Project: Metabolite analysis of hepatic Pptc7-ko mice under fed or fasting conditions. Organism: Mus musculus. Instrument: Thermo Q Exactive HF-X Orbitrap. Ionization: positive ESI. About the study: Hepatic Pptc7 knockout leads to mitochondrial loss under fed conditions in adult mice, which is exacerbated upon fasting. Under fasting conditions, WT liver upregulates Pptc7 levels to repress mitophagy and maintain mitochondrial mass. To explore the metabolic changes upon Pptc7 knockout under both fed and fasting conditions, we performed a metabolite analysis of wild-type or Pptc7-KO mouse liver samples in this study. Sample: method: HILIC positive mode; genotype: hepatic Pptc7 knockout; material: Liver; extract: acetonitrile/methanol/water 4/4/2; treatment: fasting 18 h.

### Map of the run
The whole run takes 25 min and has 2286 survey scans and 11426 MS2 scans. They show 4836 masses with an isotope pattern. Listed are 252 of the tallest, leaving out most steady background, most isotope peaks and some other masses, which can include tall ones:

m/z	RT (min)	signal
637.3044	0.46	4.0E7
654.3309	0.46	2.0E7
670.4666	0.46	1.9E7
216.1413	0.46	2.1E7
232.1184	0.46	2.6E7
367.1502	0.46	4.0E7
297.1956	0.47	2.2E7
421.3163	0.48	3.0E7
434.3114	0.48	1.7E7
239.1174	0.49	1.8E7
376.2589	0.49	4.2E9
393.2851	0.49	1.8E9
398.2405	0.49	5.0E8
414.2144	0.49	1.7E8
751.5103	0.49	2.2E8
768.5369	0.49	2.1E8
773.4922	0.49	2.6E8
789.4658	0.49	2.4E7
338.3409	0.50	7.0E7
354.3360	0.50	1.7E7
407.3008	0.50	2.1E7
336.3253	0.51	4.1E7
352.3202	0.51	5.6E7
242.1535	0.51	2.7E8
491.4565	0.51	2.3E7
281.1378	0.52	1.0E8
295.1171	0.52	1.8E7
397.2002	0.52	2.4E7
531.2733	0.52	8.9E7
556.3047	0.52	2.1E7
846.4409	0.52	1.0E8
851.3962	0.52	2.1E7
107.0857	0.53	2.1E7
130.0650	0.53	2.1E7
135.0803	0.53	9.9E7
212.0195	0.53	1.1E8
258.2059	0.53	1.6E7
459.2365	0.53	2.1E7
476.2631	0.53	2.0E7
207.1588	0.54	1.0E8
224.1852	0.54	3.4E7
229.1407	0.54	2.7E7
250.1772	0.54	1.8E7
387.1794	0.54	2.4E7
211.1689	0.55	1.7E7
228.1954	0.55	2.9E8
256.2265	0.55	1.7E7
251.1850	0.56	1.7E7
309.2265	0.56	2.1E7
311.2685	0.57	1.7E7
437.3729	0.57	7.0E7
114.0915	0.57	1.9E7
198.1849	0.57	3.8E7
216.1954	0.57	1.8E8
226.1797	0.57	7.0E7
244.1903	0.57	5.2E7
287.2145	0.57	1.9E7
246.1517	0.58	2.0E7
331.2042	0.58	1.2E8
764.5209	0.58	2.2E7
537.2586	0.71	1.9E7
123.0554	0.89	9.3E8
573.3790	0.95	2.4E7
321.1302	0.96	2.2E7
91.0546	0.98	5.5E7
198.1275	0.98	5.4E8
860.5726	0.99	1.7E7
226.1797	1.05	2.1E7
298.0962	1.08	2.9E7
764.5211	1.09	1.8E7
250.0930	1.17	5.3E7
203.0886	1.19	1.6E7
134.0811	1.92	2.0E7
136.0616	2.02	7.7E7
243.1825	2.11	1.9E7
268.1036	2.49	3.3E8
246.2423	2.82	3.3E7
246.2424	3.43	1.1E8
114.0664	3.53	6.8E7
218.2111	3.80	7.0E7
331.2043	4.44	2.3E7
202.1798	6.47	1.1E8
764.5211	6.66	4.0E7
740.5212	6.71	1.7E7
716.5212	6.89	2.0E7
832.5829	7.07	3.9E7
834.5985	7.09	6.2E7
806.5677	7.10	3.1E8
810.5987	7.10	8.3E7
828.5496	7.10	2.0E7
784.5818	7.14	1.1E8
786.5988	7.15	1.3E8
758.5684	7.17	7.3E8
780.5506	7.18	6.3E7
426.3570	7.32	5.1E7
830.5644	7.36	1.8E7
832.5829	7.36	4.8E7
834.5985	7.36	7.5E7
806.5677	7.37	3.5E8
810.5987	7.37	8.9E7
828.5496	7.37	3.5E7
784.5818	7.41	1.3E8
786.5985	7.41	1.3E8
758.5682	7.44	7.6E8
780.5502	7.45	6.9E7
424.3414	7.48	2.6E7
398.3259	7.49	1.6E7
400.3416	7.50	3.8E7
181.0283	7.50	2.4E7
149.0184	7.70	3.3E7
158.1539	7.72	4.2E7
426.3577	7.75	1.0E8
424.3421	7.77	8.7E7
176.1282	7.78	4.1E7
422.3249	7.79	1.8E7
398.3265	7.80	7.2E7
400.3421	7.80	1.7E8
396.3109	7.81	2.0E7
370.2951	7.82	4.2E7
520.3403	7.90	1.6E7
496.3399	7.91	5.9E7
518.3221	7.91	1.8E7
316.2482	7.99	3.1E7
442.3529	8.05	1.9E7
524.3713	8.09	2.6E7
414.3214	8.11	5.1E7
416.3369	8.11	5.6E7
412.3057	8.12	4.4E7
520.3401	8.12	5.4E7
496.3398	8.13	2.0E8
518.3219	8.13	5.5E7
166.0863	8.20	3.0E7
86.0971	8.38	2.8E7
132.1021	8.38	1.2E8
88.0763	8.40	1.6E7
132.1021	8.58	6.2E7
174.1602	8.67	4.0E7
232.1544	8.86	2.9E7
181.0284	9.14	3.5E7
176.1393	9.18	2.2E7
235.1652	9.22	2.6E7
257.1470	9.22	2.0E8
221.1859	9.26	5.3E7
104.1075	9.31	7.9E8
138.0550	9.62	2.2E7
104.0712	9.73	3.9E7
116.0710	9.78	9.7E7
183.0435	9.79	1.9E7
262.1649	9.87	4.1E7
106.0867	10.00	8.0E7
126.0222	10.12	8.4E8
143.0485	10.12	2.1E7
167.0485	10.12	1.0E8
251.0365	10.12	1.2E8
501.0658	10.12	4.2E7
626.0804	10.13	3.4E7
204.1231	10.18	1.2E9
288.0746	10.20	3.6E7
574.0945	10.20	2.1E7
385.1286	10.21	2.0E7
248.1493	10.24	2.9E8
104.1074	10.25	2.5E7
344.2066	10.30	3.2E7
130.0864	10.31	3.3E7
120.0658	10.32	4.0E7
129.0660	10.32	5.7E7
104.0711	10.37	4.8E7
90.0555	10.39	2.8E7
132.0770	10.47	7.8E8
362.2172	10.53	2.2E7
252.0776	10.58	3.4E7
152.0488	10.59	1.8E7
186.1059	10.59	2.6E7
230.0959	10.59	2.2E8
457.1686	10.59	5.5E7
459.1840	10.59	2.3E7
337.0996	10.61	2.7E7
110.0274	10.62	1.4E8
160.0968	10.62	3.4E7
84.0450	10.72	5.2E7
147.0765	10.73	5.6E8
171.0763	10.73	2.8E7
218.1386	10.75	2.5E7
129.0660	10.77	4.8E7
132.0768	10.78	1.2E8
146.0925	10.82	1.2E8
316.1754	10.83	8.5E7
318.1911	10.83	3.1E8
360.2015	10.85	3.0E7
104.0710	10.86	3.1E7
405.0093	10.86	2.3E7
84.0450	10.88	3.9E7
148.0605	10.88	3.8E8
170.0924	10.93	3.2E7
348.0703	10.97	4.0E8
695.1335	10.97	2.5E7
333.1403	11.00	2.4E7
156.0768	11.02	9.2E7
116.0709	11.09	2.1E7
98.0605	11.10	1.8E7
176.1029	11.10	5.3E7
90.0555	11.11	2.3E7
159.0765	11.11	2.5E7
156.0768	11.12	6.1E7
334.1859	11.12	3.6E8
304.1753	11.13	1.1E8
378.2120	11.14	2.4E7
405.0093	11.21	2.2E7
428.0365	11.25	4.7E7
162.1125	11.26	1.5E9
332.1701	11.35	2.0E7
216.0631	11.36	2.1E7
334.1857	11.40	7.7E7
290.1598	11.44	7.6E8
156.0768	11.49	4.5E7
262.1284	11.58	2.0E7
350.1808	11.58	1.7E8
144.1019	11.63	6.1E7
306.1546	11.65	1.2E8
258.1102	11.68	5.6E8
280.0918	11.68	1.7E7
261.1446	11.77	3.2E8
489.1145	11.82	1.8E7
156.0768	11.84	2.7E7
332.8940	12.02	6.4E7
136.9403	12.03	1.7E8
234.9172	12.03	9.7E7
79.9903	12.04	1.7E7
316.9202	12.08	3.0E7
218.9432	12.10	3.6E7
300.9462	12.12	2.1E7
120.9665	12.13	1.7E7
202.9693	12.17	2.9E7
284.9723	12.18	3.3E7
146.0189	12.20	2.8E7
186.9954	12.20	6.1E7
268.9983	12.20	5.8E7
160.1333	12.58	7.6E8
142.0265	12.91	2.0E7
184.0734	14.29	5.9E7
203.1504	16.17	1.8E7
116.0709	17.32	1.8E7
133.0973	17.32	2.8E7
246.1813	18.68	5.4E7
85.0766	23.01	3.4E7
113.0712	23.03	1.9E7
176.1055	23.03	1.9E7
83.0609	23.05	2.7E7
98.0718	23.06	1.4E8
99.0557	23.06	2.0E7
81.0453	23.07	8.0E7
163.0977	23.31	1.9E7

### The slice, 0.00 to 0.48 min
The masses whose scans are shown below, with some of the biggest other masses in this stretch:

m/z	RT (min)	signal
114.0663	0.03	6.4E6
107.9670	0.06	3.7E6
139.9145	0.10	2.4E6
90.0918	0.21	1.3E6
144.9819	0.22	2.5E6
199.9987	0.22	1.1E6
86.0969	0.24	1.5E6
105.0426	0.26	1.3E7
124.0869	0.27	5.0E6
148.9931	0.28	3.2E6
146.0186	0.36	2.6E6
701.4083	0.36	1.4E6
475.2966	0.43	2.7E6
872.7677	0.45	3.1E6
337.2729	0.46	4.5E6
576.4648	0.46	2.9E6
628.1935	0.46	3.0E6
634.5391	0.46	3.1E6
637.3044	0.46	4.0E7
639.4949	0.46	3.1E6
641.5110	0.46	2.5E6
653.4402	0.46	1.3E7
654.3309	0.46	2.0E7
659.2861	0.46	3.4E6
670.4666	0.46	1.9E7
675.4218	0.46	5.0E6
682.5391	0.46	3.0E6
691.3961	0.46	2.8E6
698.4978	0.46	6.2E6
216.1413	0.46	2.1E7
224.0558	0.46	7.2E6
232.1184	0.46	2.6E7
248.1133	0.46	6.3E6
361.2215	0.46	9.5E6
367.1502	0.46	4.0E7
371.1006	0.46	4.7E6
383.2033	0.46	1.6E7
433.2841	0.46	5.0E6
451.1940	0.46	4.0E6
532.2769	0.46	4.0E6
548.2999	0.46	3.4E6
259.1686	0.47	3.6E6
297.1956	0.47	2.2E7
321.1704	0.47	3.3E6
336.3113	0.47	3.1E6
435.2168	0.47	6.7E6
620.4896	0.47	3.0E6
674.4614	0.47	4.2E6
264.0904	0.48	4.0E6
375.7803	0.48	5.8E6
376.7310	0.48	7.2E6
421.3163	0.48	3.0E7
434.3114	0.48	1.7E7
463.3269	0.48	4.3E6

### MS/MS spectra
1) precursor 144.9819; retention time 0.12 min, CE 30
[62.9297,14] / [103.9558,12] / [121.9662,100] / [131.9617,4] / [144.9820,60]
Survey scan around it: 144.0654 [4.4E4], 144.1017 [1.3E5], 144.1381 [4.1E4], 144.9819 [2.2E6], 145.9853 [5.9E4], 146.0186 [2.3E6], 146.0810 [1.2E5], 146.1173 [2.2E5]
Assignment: Likely inorganic or metal-containing ion. Confidence 0.80.

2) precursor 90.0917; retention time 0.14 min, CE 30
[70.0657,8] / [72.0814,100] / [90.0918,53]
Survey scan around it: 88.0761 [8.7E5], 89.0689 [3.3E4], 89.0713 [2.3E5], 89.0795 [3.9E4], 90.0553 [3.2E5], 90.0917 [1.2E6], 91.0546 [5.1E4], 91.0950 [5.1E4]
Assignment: [M+H]+ of C4H11NO; a weak lead is Dimethylethanolamine, CN(C)CCO or something close to it. Confidence 0.52.
Possible structures for C4H11NO [M+H]+ (probability):
- Dimethylethanolamine, CN(C)CCO, p=0.45
- something else, p=0.55
Fragment ions:
- 90.0918 precursor
- 72.0814 C4H10N+ loss of H2O

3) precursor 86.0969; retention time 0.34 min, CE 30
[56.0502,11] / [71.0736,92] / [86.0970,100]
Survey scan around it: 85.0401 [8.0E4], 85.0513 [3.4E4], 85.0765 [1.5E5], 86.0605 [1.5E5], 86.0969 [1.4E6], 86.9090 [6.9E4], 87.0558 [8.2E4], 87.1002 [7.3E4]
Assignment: Tentative composition C5H12N+. Confidence 0.84.
Possible structures (probability):
- n,n,n-trimethylethenaminium, C=C[N+](C)(C)C as [M]+, p=0.17
- diethyl(methanidylidene)azanium, [CH-]=[N+](CC)CC as [M+H]+, p=0.07
- N-ethenyl-N-methylethanamine, C=CN(C)CC as [M+H]+, p=0.03
- something else, p=0.73
Fragment ions:
- 86.0970 precursor
- 56.0502 C3H6N+ loss of C2H6

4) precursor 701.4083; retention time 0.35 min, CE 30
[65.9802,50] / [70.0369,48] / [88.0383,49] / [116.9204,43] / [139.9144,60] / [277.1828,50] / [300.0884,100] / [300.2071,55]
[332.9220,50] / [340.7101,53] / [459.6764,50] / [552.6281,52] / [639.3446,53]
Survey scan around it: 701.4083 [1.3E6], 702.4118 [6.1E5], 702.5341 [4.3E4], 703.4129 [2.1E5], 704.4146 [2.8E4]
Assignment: Ion formula C42H63KO4P+; adduct and structure open. This ion alone may not settle the call.

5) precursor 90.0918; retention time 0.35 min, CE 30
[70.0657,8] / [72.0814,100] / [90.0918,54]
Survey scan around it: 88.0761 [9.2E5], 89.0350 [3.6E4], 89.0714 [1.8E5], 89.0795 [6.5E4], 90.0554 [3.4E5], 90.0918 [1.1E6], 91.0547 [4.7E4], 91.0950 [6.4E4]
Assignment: [M+H]+ of C4H11NO; a weak lead is Dimethylethanolamine, CN(C)CCO or something close to it. Confidence 0.52.
Possible structures for C4H11NO [M+H]+ (probability):
- Dimethylethanolamine, CN(C)CCO, p=0.45
- something else, p=0.55
Fragment ions:
- 90.0918 precursor
- 72.0814 C4H10N+ loss of H2O

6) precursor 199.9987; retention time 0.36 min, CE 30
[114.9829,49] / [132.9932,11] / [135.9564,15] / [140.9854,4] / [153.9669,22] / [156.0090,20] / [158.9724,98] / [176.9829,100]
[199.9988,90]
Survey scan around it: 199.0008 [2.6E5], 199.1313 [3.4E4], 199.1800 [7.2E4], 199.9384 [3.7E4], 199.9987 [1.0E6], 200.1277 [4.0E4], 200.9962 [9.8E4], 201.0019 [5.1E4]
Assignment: Likely inorganic or metal-containing ion. Confidence 0.80.

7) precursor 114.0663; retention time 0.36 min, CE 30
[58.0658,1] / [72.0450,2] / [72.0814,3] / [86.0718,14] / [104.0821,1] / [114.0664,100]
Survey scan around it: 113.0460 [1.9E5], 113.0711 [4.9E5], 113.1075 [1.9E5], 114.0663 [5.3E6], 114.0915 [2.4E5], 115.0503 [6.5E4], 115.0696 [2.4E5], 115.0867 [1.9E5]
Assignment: Ion formula C4H8N3O+; adduct and structure open. Confidence 1.00.
Fragment ions:
- 114.0664 precursor
- 86.0718 C3H8N3+ loss of CO
- 72.0450 C3H6NO+ loss of CH2N2
- 58.0658 C3H8N+ loss of CN2O

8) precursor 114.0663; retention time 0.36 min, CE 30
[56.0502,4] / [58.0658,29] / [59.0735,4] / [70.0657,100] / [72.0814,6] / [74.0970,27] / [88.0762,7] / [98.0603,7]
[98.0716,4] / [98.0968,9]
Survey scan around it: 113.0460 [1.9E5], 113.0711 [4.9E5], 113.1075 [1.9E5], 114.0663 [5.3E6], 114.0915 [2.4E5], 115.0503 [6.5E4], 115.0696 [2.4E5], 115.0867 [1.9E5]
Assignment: Ion formula C4H8N3O+; adduct and structure open. A better scan would help confirm this.

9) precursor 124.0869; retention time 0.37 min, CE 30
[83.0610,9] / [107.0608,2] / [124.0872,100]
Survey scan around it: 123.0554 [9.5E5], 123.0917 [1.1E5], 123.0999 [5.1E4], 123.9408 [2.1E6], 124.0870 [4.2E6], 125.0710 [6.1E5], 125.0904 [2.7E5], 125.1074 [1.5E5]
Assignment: Ion formula C6H10N3+; adduct and structure open. A better scan would help confirm this. Confidence 0.98.
Fragment ions:
- 124.0872 precursor
- 107.0608 C6H7N2+ loss of NH3
- 83.0610 C4H7N2+ loss of C2H3N

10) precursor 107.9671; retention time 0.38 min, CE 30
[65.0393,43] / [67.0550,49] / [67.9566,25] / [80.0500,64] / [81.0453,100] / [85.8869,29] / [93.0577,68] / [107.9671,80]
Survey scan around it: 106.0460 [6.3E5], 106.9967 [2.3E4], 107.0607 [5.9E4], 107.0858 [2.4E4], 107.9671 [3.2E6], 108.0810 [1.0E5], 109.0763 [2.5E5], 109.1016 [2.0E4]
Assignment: Unassigned.

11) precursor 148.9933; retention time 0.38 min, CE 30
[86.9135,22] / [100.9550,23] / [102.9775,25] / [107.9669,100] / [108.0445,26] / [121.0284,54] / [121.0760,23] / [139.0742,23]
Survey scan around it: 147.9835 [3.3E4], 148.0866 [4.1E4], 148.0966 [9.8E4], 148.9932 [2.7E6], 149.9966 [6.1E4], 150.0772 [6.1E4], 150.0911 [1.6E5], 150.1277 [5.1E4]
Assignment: No confident match or formula.

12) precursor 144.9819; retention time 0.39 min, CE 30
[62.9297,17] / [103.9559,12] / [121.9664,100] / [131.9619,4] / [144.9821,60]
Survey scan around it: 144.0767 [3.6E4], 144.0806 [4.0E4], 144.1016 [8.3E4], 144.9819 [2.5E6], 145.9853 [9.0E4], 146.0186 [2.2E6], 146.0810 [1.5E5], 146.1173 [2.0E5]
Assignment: Likely inorganic or metal-containing ion. Confidence 0.80.

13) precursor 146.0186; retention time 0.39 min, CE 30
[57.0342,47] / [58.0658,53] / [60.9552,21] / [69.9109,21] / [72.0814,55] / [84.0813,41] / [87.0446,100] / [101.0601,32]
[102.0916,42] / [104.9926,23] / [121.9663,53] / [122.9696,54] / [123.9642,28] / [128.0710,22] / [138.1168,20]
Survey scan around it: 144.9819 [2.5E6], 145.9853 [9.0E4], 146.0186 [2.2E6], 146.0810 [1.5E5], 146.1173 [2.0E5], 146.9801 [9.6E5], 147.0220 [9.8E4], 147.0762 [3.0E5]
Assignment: No confident match or formula.

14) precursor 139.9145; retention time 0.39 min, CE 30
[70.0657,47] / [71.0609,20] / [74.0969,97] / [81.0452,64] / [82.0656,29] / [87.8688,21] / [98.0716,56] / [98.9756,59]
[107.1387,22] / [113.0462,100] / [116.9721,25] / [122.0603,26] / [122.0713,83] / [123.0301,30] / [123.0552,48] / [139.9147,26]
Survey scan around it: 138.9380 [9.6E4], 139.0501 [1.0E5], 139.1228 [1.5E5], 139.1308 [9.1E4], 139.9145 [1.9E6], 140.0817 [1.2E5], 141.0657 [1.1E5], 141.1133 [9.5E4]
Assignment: Not annotated.

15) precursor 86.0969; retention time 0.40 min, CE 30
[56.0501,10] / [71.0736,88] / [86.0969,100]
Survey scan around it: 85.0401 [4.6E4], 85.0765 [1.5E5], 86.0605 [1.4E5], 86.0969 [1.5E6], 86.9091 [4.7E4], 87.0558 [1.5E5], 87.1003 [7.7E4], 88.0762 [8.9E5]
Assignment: Tentative composition C5H12N+. Confidence 0.84.
Possible structures (probability):
- n,n,n-trimethylethenaminium, C=C[N+](C)(C)C as [M]+, p=0.17
- diethyl(methanidylidene)azanium, [CH-]=[N+](CC)CC as [M+H]+, p=0.07
- N-ethenyl-N-methylethanamine, C=CN(C)CC as [M+H]+, p=0.03
- something else, p=0.73
Fragment ions:
- 86.0969 precursor
- 56.0501 C3H6N+ loss of C2H6

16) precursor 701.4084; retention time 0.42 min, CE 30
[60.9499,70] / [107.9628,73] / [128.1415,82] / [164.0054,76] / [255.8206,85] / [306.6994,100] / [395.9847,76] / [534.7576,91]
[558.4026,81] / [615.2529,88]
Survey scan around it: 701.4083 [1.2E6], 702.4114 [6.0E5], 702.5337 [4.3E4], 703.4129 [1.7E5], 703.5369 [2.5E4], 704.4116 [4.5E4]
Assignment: Ion formula C42H63KO4P+; adduct and structure open. This ion alone may not settle the call.

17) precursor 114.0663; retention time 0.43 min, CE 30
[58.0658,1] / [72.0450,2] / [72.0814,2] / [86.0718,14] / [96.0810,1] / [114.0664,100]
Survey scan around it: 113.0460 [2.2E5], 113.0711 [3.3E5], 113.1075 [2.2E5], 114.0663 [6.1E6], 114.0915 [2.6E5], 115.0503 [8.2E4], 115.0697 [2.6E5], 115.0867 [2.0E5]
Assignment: Likely formula C4H7N3O ([M+H]+, ion C4H8N3O+). Confidence 0.89.
Possible structures for C4H7N3O [M+H]+ (probability):
- Creatinine, Cn1cc(O)nc1N, p=0.27
- something else, p=0.73
Fragment ions:
- 114.0664 precursor
- 86.0718 C3H8N3+ loss of CO
- 72.0450 C3H6NO+ loss of CH2N2
- 58.0658 C3H8N+ loss of CN2O

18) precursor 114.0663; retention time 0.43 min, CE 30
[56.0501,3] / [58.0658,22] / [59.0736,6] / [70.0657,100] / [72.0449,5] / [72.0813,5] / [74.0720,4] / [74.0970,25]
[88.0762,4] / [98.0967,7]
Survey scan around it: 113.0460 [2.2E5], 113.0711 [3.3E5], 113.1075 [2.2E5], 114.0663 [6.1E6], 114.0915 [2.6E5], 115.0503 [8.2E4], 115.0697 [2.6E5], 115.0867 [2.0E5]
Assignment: Ion formula C4H8N3O+; adduct and structure open. A better scan would help confirm this.

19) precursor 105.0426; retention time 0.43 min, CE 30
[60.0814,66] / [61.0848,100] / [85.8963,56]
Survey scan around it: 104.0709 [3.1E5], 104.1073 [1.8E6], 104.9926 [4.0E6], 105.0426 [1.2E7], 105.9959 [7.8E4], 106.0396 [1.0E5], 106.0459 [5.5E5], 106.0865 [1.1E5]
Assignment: Tentative composition C4H6N2Na+. This ion alone may not settle the call.

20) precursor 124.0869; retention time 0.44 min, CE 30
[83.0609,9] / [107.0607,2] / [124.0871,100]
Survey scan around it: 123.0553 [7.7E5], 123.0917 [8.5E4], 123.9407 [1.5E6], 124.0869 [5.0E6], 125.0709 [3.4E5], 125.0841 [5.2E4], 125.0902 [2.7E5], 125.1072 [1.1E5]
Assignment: Ion formula C6H10N3+; adduct and structure open. A better scan would help confirm this. Confidence 0.98.
Fragment ions:
- 124.0871 precursor
- 107.0607 C6H7N2+ loss of NH3
- 83.0609 C4H7N2+ loss of C2H3N

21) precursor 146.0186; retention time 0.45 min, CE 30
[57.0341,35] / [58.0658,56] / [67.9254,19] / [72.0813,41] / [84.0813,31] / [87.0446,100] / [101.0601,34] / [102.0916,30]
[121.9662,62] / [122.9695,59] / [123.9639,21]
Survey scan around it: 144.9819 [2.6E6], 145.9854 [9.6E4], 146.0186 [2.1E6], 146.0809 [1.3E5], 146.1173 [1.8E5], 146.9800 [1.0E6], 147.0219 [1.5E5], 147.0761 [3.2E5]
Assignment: Unknown.

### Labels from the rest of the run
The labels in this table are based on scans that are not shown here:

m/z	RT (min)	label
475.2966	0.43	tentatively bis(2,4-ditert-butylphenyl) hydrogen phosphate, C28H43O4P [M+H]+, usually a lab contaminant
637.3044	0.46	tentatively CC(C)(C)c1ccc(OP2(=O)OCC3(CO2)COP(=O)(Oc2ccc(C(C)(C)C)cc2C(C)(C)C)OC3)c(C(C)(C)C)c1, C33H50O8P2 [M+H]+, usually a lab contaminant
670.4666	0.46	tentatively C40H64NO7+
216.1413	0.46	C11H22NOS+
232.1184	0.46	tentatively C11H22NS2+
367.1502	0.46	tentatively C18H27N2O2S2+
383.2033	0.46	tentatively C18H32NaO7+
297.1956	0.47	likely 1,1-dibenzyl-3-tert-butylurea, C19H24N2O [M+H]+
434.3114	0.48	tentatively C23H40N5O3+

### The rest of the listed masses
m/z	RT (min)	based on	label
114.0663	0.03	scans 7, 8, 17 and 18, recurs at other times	probably C4H7N3O [M+H]+ (perhaps background, or a peak's tail)
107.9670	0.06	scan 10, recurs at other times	unknown (perhaps background, or a peak's tail)
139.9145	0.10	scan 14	unknown
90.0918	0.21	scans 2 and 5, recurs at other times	tentatively Dimethylethanolamine or an isomer, C4H11NO [M+H]+ (perhaps background, or a peak's tail)
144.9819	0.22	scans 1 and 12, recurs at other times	probably an inorganic or metal-containing ion (perhaps background, or a peak's tail)
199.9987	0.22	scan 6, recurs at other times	probably an inorganic or metal-containing ion (perhaps background, or a peak's tail)
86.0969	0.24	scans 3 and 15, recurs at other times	tentatively C5H12N+ (perhaps background, or a peak's tail)
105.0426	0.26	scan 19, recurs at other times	tentatively C4H6N2Na+ (perhaps background, or a peak's tail)
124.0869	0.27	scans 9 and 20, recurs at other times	probably C6H10N3+ (perhaps background, or a peak's tail)
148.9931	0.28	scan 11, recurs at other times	unknown (perhaps background, or a peak's tail)
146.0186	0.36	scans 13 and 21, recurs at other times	unknown (perhaps background, or a peak's tail)
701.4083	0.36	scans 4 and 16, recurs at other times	probably C42H63KO4P+ (perhaps background, or a peak's tail)
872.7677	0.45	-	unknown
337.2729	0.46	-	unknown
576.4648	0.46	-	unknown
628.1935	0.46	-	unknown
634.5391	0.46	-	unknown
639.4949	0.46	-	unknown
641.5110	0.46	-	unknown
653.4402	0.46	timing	probably [M+H]+ of the molecule that gives 670.4666 (tentatively C40H60O7)
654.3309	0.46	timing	probably [M+NH4]+ of the molecule that gives 637.3044 (C33H50O8P2), usually a lab contaminant
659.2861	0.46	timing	probably [M+Na]+ of the molecule that gives 637.3044 (C33H50O8P2), usually a lab contaminant
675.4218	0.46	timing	probably [M+Na]+ of the molecule that gives 670.4666 (tentatively C40H60O7)
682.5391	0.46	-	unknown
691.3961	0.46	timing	probably [M+K]+ of the molecule that gives 670.4666 (tentatively C40H60O7)
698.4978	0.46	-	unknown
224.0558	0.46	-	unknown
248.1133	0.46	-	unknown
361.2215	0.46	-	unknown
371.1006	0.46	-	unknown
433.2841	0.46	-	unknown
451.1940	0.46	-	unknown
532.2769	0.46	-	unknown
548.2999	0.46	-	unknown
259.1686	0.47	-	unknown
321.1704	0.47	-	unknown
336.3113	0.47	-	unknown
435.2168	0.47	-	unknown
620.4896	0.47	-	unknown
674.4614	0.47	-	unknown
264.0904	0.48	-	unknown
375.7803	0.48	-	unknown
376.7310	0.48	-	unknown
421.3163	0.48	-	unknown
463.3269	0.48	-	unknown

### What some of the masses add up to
- At 0.46 min, 3 masses probably come from one molecule, tentatively CC(C)(C)c1ccc(OP2(=O)OCC3(CO2)COP(=O)(Oc2ccc(C(C)(C)C)cc2C(C)(C)C)OC3)c(C(C)(C)C)c1 (C33H50O8P2), usually a lab contaminant: 637.3044 [M+H]+, 659.2861 [M+Na]+ and 654.3309 [M+NH4]+.
- At 0.46 min, 4 masses probably come from one molecule, C40H60O7: 670.4666 [M+NH4]+, 653.4402 [M+H]+, 675.4218 [M+Na]+ and 691.3961 [M+K]+.